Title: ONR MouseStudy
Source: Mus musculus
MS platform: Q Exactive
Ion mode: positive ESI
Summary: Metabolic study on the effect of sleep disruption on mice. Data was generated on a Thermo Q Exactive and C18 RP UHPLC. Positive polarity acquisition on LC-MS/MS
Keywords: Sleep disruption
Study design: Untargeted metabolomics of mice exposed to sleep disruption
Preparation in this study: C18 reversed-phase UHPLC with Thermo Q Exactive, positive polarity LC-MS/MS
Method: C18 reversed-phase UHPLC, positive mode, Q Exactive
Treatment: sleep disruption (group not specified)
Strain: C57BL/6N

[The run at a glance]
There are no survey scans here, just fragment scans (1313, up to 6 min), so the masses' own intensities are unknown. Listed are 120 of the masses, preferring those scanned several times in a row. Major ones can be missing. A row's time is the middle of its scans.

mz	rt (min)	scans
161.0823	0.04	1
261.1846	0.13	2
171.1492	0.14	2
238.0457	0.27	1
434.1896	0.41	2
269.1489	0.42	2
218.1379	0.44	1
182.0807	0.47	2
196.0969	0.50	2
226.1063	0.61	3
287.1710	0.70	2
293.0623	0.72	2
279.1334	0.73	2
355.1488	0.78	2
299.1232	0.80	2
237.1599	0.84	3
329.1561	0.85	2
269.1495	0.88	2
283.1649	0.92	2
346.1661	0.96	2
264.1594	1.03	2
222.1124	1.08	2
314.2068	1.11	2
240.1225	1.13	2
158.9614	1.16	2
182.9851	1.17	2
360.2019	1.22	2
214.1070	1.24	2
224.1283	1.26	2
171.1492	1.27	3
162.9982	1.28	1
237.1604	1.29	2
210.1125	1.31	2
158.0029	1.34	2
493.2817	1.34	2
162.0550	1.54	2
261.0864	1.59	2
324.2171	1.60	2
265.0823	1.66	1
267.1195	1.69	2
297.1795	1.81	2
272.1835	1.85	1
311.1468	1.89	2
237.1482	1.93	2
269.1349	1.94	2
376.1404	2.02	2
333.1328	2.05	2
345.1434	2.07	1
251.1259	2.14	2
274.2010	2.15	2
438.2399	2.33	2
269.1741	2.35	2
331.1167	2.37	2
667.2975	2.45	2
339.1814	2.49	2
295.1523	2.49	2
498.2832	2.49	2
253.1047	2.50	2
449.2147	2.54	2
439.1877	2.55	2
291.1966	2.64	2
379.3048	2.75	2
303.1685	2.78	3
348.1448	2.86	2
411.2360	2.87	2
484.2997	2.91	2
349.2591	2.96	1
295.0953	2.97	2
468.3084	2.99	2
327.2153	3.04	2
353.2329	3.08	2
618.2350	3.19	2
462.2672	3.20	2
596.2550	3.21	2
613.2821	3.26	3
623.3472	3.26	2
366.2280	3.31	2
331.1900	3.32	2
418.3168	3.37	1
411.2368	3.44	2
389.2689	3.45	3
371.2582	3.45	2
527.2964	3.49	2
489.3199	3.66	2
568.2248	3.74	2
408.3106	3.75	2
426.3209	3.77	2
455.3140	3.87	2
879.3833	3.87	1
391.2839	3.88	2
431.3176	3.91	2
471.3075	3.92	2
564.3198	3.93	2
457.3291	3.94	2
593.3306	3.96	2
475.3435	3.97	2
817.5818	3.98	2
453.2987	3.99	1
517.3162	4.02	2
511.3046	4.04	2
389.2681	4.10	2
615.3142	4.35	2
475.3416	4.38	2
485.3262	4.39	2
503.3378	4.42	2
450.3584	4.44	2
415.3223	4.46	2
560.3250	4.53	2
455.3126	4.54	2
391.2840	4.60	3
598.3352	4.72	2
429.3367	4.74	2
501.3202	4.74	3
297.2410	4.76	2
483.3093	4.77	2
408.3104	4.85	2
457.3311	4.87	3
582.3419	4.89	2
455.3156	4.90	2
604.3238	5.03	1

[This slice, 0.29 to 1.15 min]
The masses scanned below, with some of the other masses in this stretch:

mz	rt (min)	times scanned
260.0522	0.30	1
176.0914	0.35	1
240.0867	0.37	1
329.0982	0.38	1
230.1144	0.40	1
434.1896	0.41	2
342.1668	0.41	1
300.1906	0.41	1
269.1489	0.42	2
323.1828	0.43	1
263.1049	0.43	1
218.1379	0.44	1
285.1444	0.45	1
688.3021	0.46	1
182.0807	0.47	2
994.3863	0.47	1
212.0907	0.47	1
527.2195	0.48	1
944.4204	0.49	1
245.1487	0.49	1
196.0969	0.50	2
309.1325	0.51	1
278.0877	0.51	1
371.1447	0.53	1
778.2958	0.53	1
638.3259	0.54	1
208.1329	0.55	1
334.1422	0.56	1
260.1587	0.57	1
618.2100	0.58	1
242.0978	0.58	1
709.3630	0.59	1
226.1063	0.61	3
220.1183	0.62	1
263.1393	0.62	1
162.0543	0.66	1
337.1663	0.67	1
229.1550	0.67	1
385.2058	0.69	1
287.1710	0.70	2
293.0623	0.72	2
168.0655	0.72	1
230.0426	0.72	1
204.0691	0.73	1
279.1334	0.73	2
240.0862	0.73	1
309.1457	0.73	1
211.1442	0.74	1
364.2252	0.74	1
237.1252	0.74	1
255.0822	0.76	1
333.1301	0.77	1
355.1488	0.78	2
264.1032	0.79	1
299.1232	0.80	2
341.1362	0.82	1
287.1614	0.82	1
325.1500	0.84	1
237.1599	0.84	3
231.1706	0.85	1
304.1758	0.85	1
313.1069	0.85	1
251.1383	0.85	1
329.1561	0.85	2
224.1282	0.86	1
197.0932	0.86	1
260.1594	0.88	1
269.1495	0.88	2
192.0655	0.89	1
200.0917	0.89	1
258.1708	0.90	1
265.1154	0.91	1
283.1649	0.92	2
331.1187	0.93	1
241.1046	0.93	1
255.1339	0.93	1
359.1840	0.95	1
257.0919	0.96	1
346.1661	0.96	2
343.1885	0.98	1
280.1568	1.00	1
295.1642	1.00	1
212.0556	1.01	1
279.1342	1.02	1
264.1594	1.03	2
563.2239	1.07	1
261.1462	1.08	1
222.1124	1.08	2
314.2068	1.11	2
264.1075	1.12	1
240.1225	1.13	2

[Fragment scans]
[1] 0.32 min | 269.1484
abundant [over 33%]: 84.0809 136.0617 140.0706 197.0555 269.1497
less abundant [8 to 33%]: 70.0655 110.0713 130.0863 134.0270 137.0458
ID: By mass alone: 84.0809 C5H10N+, 70.0655 C4H8N+. Often a marker: 84.0809 (lysine or pipecolate immonium), 70.0655 (proline immonium); isomers are possible.

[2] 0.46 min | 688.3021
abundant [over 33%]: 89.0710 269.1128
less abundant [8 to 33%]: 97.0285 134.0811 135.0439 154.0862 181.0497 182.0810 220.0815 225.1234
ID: By mass alone: 134.0811 C5H12NO3+, 97.0285 C5H5O2+, 89.0710 C3H9N2O+.

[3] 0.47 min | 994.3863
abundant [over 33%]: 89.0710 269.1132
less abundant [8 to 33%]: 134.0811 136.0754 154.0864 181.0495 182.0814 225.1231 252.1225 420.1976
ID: By mass alone: 154.0864 C8H12NO2+, 134.0811 C5H12NO3+, 89.0710 C3H9N2O+.

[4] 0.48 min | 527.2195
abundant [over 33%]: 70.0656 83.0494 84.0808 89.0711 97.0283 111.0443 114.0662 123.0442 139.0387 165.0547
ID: By mass alone: 123.0442 C7H7O2+, 111.0443 C6H7O2+, 89.0711 C3H9N2O+, 84.0808 C5H10N+, 83.0494 C5H7O+, 70.0656 C4H8N+. Often a marker: 84.0808 (lysine or pipecolate immonium), 70.0656 (proline immonium); isomers are possible. Ranked ion formulas (unconfirmed): C19H35N4O13+ 0.16.

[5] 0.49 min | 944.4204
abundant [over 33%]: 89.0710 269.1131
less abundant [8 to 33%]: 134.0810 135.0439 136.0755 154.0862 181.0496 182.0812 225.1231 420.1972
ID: By mass alone: 134.0810 C5H12NO3+, 89.0710 C3H9N2O+.

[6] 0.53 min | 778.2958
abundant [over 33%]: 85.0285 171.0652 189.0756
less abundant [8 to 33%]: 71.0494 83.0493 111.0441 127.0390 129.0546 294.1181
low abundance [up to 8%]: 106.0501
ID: By mass alone: 106.0501 C3H8NO3+, 85.0285 C4H5O2+, 83.0493 C5H7O+, 71.0494 C4H7O+.

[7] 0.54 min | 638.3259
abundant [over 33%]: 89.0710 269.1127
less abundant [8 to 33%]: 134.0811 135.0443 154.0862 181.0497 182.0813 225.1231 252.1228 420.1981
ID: By mass alone: 134.0811 C5H12NO3+, 89.0710 C3H9N2O+.

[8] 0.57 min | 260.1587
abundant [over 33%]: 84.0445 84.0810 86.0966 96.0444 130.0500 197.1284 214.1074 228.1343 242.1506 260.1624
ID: By mass alone: 130.0500 C5H8NO3+, 86.0966 C5H12N+, 84.0445 C4H6NO+. Often a marker: 86.0966 (leucine or isoleucine immonium), 84.0445 (glutamate or glutamine fragment); isomers are possible.

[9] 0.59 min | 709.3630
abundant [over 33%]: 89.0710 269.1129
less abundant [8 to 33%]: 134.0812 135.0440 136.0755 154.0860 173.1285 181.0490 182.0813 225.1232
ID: By mass alone: 134.0812 C5H12NO3+, 89.0710 C3H9N2O+.

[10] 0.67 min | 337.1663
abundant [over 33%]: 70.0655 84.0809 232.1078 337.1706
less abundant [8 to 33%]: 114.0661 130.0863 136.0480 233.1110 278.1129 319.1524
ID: Ranked ion formulas (unconfirmed): C19H21N4O2+ 0.50. The first would be C19H20N4O2 as [M+H]+. If C19H21N4O2+: peaks explained: 232.1078 C12H14N3O2+, 130.0863 C6H12NO2+, 114.0661 C4H8N3O+, 84.0809 C5H10N+, 70.0655 C4H8N+.

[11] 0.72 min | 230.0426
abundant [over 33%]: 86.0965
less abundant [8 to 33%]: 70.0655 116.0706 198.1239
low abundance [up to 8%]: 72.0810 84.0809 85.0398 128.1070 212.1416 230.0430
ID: Ion formula probably C10H9NNaO4+. This ion alone may not settle the call. Some main peaks are unassigned, so the spectrum may be mixed.

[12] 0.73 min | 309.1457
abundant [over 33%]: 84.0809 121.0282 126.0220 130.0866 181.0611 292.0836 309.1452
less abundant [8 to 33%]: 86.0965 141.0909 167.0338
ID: Tentatively O=C(O)C(Cc1c[nH]c2ccccc12)NCC(O)C(O)CO (C15H20N2O5, [M+H]+). This scan alone may not settle the call. Confidence 0.57.
Peaks: 84.0809 = C5H10N+; 86.0965 = C5H12N+; 121.0282 = C7H5O2+; 130.0866 = C6H12NO2+; 141.0909 = C8H13O2+; 167.0338 = C8H7O4+; 181.0611 = C8H9N2O3+; 309.1452 = precursor
Possible structures for C15H20N2O5 [M+H]+ (probability): O=C(O)C(Cc1c[nH]c2ccccc12)NCC(O)C(O)CO 0.57; something else 0.43

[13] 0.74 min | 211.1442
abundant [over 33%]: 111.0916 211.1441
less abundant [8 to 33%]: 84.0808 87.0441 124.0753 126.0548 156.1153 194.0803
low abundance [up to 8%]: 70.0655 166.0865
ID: Ion formula probably C11H19N2O2+. Confidence 0.70.
Peaks: 70.0655 = C4H8N+; 84.0808 = C5H10N+; 87.0441 = C4H7O2+; 111.0916 = C6H11N2+; 124.0753 = C7H10NO+; 126.0548 = C6H8NO2+; 166.0865 = C9H12NO2+; 211.1441 = precursor

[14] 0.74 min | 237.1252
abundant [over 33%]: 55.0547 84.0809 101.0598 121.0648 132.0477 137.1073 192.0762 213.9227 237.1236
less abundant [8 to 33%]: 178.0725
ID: C12H17N2O3+; most likely C12H16N2O3 as [M+H]+. No structure assigned. Confidence 0.70.
Peaks: 55.0547 = C4H7+; 84.0809 = C5H10N+; 101.0598 = C5H9O2+; 121.0648 = C8H9O+; 137.1073 = C8H13N2+; 237.1236 = precursor

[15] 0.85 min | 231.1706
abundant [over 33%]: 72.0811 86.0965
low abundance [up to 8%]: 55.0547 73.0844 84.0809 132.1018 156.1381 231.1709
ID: C11H22N2O3, seen as [M+H]+. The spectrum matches ValylIsoleucine, CCC(C)C(NC(=O)C(N)C(C)C)C(=O)O (MSI level 2). A positional isomer or stereoisomer could give the same spectrum. Belongs to Organic acids and derivatives / Carboxylic acids and derivatives.
Peaks: 55.0547 = C4H7+; 72.0811 = C4H10N+; 84.0809 = C5H10N+; 86.0965 = C5H12N+; 132.1018 = C6H14NO2+; 231.1709 = precursor

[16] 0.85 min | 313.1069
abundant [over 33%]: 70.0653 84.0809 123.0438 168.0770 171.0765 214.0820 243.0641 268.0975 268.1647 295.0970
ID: Losses from the precursor: H2O to 295.0970. By mass alone: 171.0765 C7H11N2O3+, 84.0809 C5H10N+, 70.0653 C4H8N+. Often a marker: 84.0809 (lysine or pipecolate immonium), 70.0653 (proline immonium); isomers are possible.

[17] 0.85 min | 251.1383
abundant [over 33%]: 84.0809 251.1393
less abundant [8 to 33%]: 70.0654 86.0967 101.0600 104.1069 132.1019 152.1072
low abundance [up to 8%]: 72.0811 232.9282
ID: [M+H]+ of C13H18N2O3; a weak lead is Caffeoyl putrescin, NCCCCNC(=O)C=Cc1ccc(O)c(O)c1 or something close to it. This scan alone may not settle the call. Confidence 0.59.
Peaks: 70.0654 = C4H8N+; 72.0811 = C4H10N+; 84.0809 = C5H10N+; 86.0967 = C5H12N+; 101.0600 = C5H9O2+; 104.1069 = C5H14NO+; 132.1019 = C6H14NO2+; 152.1072 = C9H14NO+; 251.1393 = precursor
Possible structures for C13H18N2O3 [M+H]+ (probability): Caffeoyl putrescin, NCCCCNC(=O)C=Cc1ccc(O)c(O)c1 0.32; NCCCCNC(=O)C=Cc1c(O)cccc1O (in silico) 0.03; something else 0.65

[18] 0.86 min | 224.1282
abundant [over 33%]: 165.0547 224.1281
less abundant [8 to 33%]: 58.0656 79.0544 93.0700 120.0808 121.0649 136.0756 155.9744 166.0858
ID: Ion formula probably C12H18NO3+. Confidence 0.52.
Peaks: 58.0656 = C3H8N+; 79.0544 = C6H7+; 93.0700 = C7H9+; 120.0808 = C8H10N+; 121.0649 = C8H9O+; 136.0756 = C8H10NO+; 165.0547 = C9H9O3+; 166.0858 = C9H12NO2+; 224.1281 = precursor

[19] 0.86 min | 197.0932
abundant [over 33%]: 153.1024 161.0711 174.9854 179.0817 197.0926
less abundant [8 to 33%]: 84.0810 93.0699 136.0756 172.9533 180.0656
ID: Ion formula probably C9H13N2O3+. This scan alone may not settle the call. Confidence 0.75.
Peaks: 84.0810 = C5H10N+; 93.0699 = C7H9+; 136.0756 = C8H10NO+; 153.1024 = C8H13N2O+; 161.0711 = C9H9N2O+; 179.0817 = C9H11N2O2+; 180.0656 = C9H10NO3+; 197.0926 = precursor

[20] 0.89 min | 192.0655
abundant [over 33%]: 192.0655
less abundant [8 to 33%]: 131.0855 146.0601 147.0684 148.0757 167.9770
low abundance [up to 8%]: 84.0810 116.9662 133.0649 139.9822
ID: C10H10NO3+; most likely C10H9NO3 as [M+H]+. No structure assigned. Confidence 0.84.
Peaks: 133.0649 = C9H9O+; 146.0601 = C9H8NO+; 147.0684 = C9H9NO+•; 148.0757 = C9H10NO+; 192.0655 = precursor
Possible structures for C10H9NO3 [M+H]+ (probability): 5-hydroxyindole-3-acetic acid, O=C(O)Cc1c[nH]c2ccc(O)cc12 0.11; something else 0.89

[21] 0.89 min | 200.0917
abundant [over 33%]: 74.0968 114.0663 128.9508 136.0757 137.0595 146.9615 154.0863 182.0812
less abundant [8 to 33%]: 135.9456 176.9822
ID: The ion is C9H14NO4+.

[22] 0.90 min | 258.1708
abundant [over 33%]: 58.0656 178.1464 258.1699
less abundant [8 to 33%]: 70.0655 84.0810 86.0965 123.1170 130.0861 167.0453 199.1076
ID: Ion formula probably C13H24NO4+.

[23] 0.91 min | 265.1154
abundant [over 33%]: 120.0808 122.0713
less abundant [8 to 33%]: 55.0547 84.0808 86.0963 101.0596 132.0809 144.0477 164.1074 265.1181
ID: Ion formula probably C11H18N2NaO4+. This ion alone may not settle the call. Confidence 0.65.
Peaks: 55.0547 = C4H7+; 84.0808 = C5H10N+; 86.0963 = C5H12N+; 101.0596 = C5H9O2+; 120.0808 = C8H10N+; 132.0809 = C9H10N+; 164.1074 = C10H14NO+; 265.1181 = precursor

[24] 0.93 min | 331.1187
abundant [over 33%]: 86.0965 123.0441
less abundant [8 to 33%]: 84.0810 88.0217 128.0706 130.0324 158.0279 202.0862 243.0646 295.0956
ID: By mass alone: 86.0965 C5H12N+, 84.0810 C5H10N+. Often a marker: 86.0965 (leucine or isoleucine immonium), 84.0810 (lysine or pipecolate immonium); isomers are possible. Ranked ion formulas (unconfirmed): C10H25N2O6P2+ 0.14.

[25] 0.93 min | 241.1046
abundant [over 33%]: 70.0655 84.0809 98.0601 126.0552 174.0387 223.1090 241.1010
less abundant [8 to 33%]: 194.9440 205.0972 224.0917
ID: By mass alone: 98.0601 C5H8NO+, 84.0809 C5H10N+, 70.0655 C4H8N+. Often a marker: 84.0809 (lysine or pipecolate immonium), 70.0655 (proline immonium); isomers are possible.

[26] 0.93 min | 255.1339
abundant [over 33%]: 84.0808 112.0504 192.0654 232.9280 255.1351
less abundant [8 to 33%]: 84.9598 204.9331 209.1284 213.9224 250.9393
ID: The ion is C12H19N2O4+. This scan alone may not settle the call. Confidence 0.94.
Peaks: 84.0808 = C5H10N+; 192.0654 = C10H10NO3+; 209.1284 = C11H17N2O2+; 255.1351 = precursor

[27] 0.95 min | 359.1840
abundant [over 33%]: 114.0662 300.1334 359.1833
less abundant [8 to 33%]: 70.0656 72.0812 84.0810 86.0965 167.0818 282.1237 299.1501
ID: By mass alone: 86.0965 C5H12N+, 84.0810 C5H10N+, 72.0812 C4H10N+, 70.0656 C4H8N+. Often a marker: 86.0965 (leucine or isoleucine immonium), 84.0810 (lysine or pipecolate immonium), 70.0656 (proline immonium); isomers are possible.

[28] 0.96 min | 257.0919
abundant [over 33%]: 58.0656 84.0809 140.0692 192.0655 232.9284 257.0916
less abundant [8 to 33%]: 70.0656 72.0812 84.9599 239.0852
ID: Ion formula probably C14H13N2O3+.

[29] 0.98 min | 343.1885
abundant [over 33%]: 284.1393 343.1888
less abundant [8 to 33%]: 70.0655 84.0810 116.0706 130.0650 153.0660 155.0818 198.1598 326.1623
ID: C17H23N6O2+; most likely C17H22N6O2 as [M+H]+. No structure assigned. Confidence 0.89.
Peaks: 70.0655 = C4H8N+; 84.0810 = C5H10N+; 116.0706 = C5H10NO2+; 130.0650 = C9H8N+; 153.0660 = C7H9N2O2+; 155.0818 = C7H11N2O2+; 284.1393 = C16H18N3O2+; 326.1623 = C17H20N5O2+; 343.1888 = precursor
Possible structures for C17H22N6O2 [M+H]+ (probability): NC(N)=NCCCC1NC(=O)C(Cc2c[nH]c3ccccc23)NC1=O 0.50; something else 0.50

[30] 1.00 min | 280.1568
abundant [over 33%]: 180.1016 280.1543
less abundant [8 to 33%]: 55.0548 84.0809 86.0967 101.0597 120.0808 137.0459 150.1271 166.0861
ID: By mass alone: 150.1271 C10H16N+, 120.0808 C8H10N+, 86.0967 C5H12N+, 84.0809 C5H10N+, 55.0548 C4H7+. Often a marker: 120.0808 (phenylalanine immonium), 86.0967 (leucine or isoleucine immonium), 84.0809 (lysine or pipecolate immonium); isomers are possible. Ranked ion formulas (unconfirmed): C12H26NO4S+ 0.30.

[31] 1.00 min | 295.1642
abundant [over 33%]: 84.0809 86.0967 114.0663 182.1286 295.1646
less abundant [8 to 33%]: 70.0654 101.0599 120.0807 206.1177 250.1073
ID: C15H23N2O4+; most likely C15H22N2O4 as [M+H]+. No structure assigned. Confidence 0.71.
Peaks: 70.0654 = C4H8N+; 84.0809 = C5H10N+; 86.0967 = C5H12N+; 101.0599 = C5H9O2+; 120.0807 = C8H10N+; 206.1177 = C12H16NO2+; 250.1073 = C13H16NO4+; 295.1646 = precursor

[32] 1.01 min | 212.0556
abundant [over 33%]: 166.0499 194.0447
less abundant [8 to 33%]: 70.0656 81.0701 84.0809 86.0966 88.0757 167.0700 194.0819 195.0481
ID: C9H10NO5+; most likely C9H9NO5 as [M+H]+. No structure assigned. Confidence 0.73.
Peaks: 81.0701 = C6H9+; 166.0499 = C8H8NO3+; 194.0447 = C9H8NO4+
Possible structures for C9H9NO5 [M+H]+ (probability): DIMBOA, COc1ccc2c(c1)OC(O)C(=O)N2O 0.34; O=C(O)C(=O)C=CC1=CNC(C(=O)O)C1 0.04; something else 0.62

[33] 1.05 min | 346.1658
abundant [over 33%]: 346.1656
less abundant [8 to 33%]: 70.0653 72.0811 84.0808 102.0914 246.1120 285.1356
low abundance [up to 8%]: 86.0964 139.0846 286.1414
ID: By mass alone: 102.0914 C5H12NO+, 86.0964 C5H12N+, 84.0808 C5H10N+, 72.0811 C4H10N+, 70.0653 C4H8N+. Often a marker: 86.0964 (leucine or isoleucine immonium), 84.0808 (lysine or pipecolate immonium), 70.0653 (proline immonium); isomers are possible. Ranked ion formulas (unconfirmed): C19H24NO5+ 0.41.

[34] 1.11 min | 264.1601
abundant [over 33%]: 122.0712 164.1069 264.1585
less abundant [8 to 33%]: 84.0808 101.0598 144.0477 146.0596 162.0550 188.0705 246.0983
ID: The ion is C15H22NO3+.

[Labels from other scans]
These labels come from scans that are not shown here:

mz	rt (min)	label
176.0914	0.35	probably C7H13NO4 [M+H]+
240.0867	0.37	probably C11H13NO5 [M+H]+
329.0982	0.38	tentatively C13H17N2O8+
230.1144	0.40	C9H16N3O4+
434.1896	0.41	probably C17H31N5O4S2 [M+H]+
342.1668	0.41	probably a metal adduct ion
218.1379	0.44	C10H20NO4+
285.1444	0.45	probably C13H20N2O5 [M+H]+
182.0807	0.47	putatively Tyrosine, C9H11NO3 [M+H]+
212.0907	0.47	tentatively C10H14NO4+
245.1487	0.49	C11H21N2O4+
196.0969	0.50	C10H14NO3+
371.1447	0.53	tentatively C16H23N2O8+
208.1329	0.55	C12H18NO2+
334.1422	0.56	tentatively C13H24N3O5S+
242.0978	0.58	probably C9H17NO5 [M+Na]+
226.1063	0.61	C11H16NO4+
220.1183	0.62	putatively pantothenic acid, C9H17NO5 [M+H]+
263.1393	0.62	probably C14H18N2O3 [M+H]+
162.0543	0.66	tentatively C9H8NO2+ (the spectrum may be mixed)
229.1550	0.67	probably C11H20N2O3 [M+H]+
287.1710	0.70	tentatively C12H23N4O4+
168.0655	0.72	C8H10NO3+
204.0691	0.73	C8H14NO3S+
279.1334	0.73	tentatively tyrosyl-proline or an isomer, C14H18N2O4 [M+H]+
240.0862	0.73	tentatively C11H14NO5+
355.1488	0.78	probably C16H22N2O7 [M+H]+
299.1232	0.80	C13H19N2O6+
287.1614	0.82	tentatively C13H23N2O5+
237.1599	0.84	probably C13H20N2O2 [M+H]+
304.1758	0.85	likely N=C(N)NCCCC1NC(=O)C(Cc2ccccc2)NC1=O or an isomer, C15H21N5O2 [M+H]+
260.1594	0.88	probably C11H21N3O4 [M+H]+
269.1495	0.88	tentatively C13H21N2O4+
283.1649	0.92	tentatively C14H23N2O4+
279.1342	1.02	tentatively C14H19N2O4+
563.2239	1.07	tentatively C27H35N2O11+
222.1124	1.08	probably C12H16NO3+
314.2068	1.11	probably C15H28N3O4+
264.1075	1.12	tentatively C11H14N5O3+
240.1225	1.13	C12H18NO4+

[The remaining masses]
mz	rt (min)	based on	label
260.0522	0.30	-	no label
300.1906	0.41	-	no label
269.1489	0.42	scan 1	no label
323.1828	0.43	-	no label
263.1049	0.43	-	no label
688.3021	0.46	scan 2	no label
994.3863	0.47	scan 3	no label
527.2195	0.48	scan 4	no label
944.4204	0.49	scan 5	no label
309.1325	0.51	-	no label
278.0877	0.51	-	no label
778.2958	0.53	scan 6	no label
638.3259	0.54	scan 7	no label
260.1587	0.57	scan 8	no label
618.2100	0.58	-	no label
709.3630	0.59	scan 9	no label
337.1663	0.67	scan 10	no label
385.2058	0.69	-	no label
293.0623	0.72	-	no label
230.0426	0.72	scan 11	tentatively C10H9NNaO4+ (the spectrum may be mixed)
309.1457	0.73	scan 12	tentatively O=C(O)C(Cc1c[nH]c2ccccc12)NCC(O)C(O)CO, C15H20N2O5 [M+H]+
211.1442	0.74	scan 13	tentatively C11H19N2O2+
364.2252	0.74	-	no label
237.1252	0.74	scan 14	probably C12H16N2O3 [M+H]+
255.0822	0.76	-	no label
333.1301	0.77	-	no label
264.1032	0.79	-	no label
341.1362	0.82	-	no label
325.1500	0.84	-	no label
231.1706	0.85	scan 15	putatively ValylIsoleucine or an isomer, C11H22N2O3 [M+H]+
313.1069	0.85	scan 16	no label
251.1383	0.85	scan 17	tentatively Caffeoyl putrescin or an isomer, C13H18N2O3 [M+H]+
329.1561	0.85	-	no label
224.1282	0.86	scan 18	tentatively C12H18NO3+
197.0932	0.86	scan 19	tentatively C9H13N2O3+
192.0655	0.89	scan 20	probably C10H9NO3 [M+H]+
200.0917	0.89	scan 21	probably C9H14NO4+
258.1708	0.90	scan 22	tentatively C13H24NO4+
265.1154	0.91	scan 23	tentatively C11H18N2NaO4+
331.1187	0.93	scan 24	no label
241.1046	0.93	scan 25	no label
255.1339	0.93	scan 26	probably C12H19N2O4+
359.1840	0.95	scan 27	no label
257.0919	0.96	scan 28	tentatively C14H13N2O3+
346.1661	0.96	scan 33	no label
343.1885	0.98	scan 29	probably C17H22N6O2 [M+H]+
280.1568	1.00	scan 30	no label
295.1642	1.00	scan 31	probably C15H22N2O4 [M+H]+
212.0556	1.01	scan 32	probably C9H9NO5 [M+H]+
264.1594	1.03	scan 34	probably C15H22NO3+
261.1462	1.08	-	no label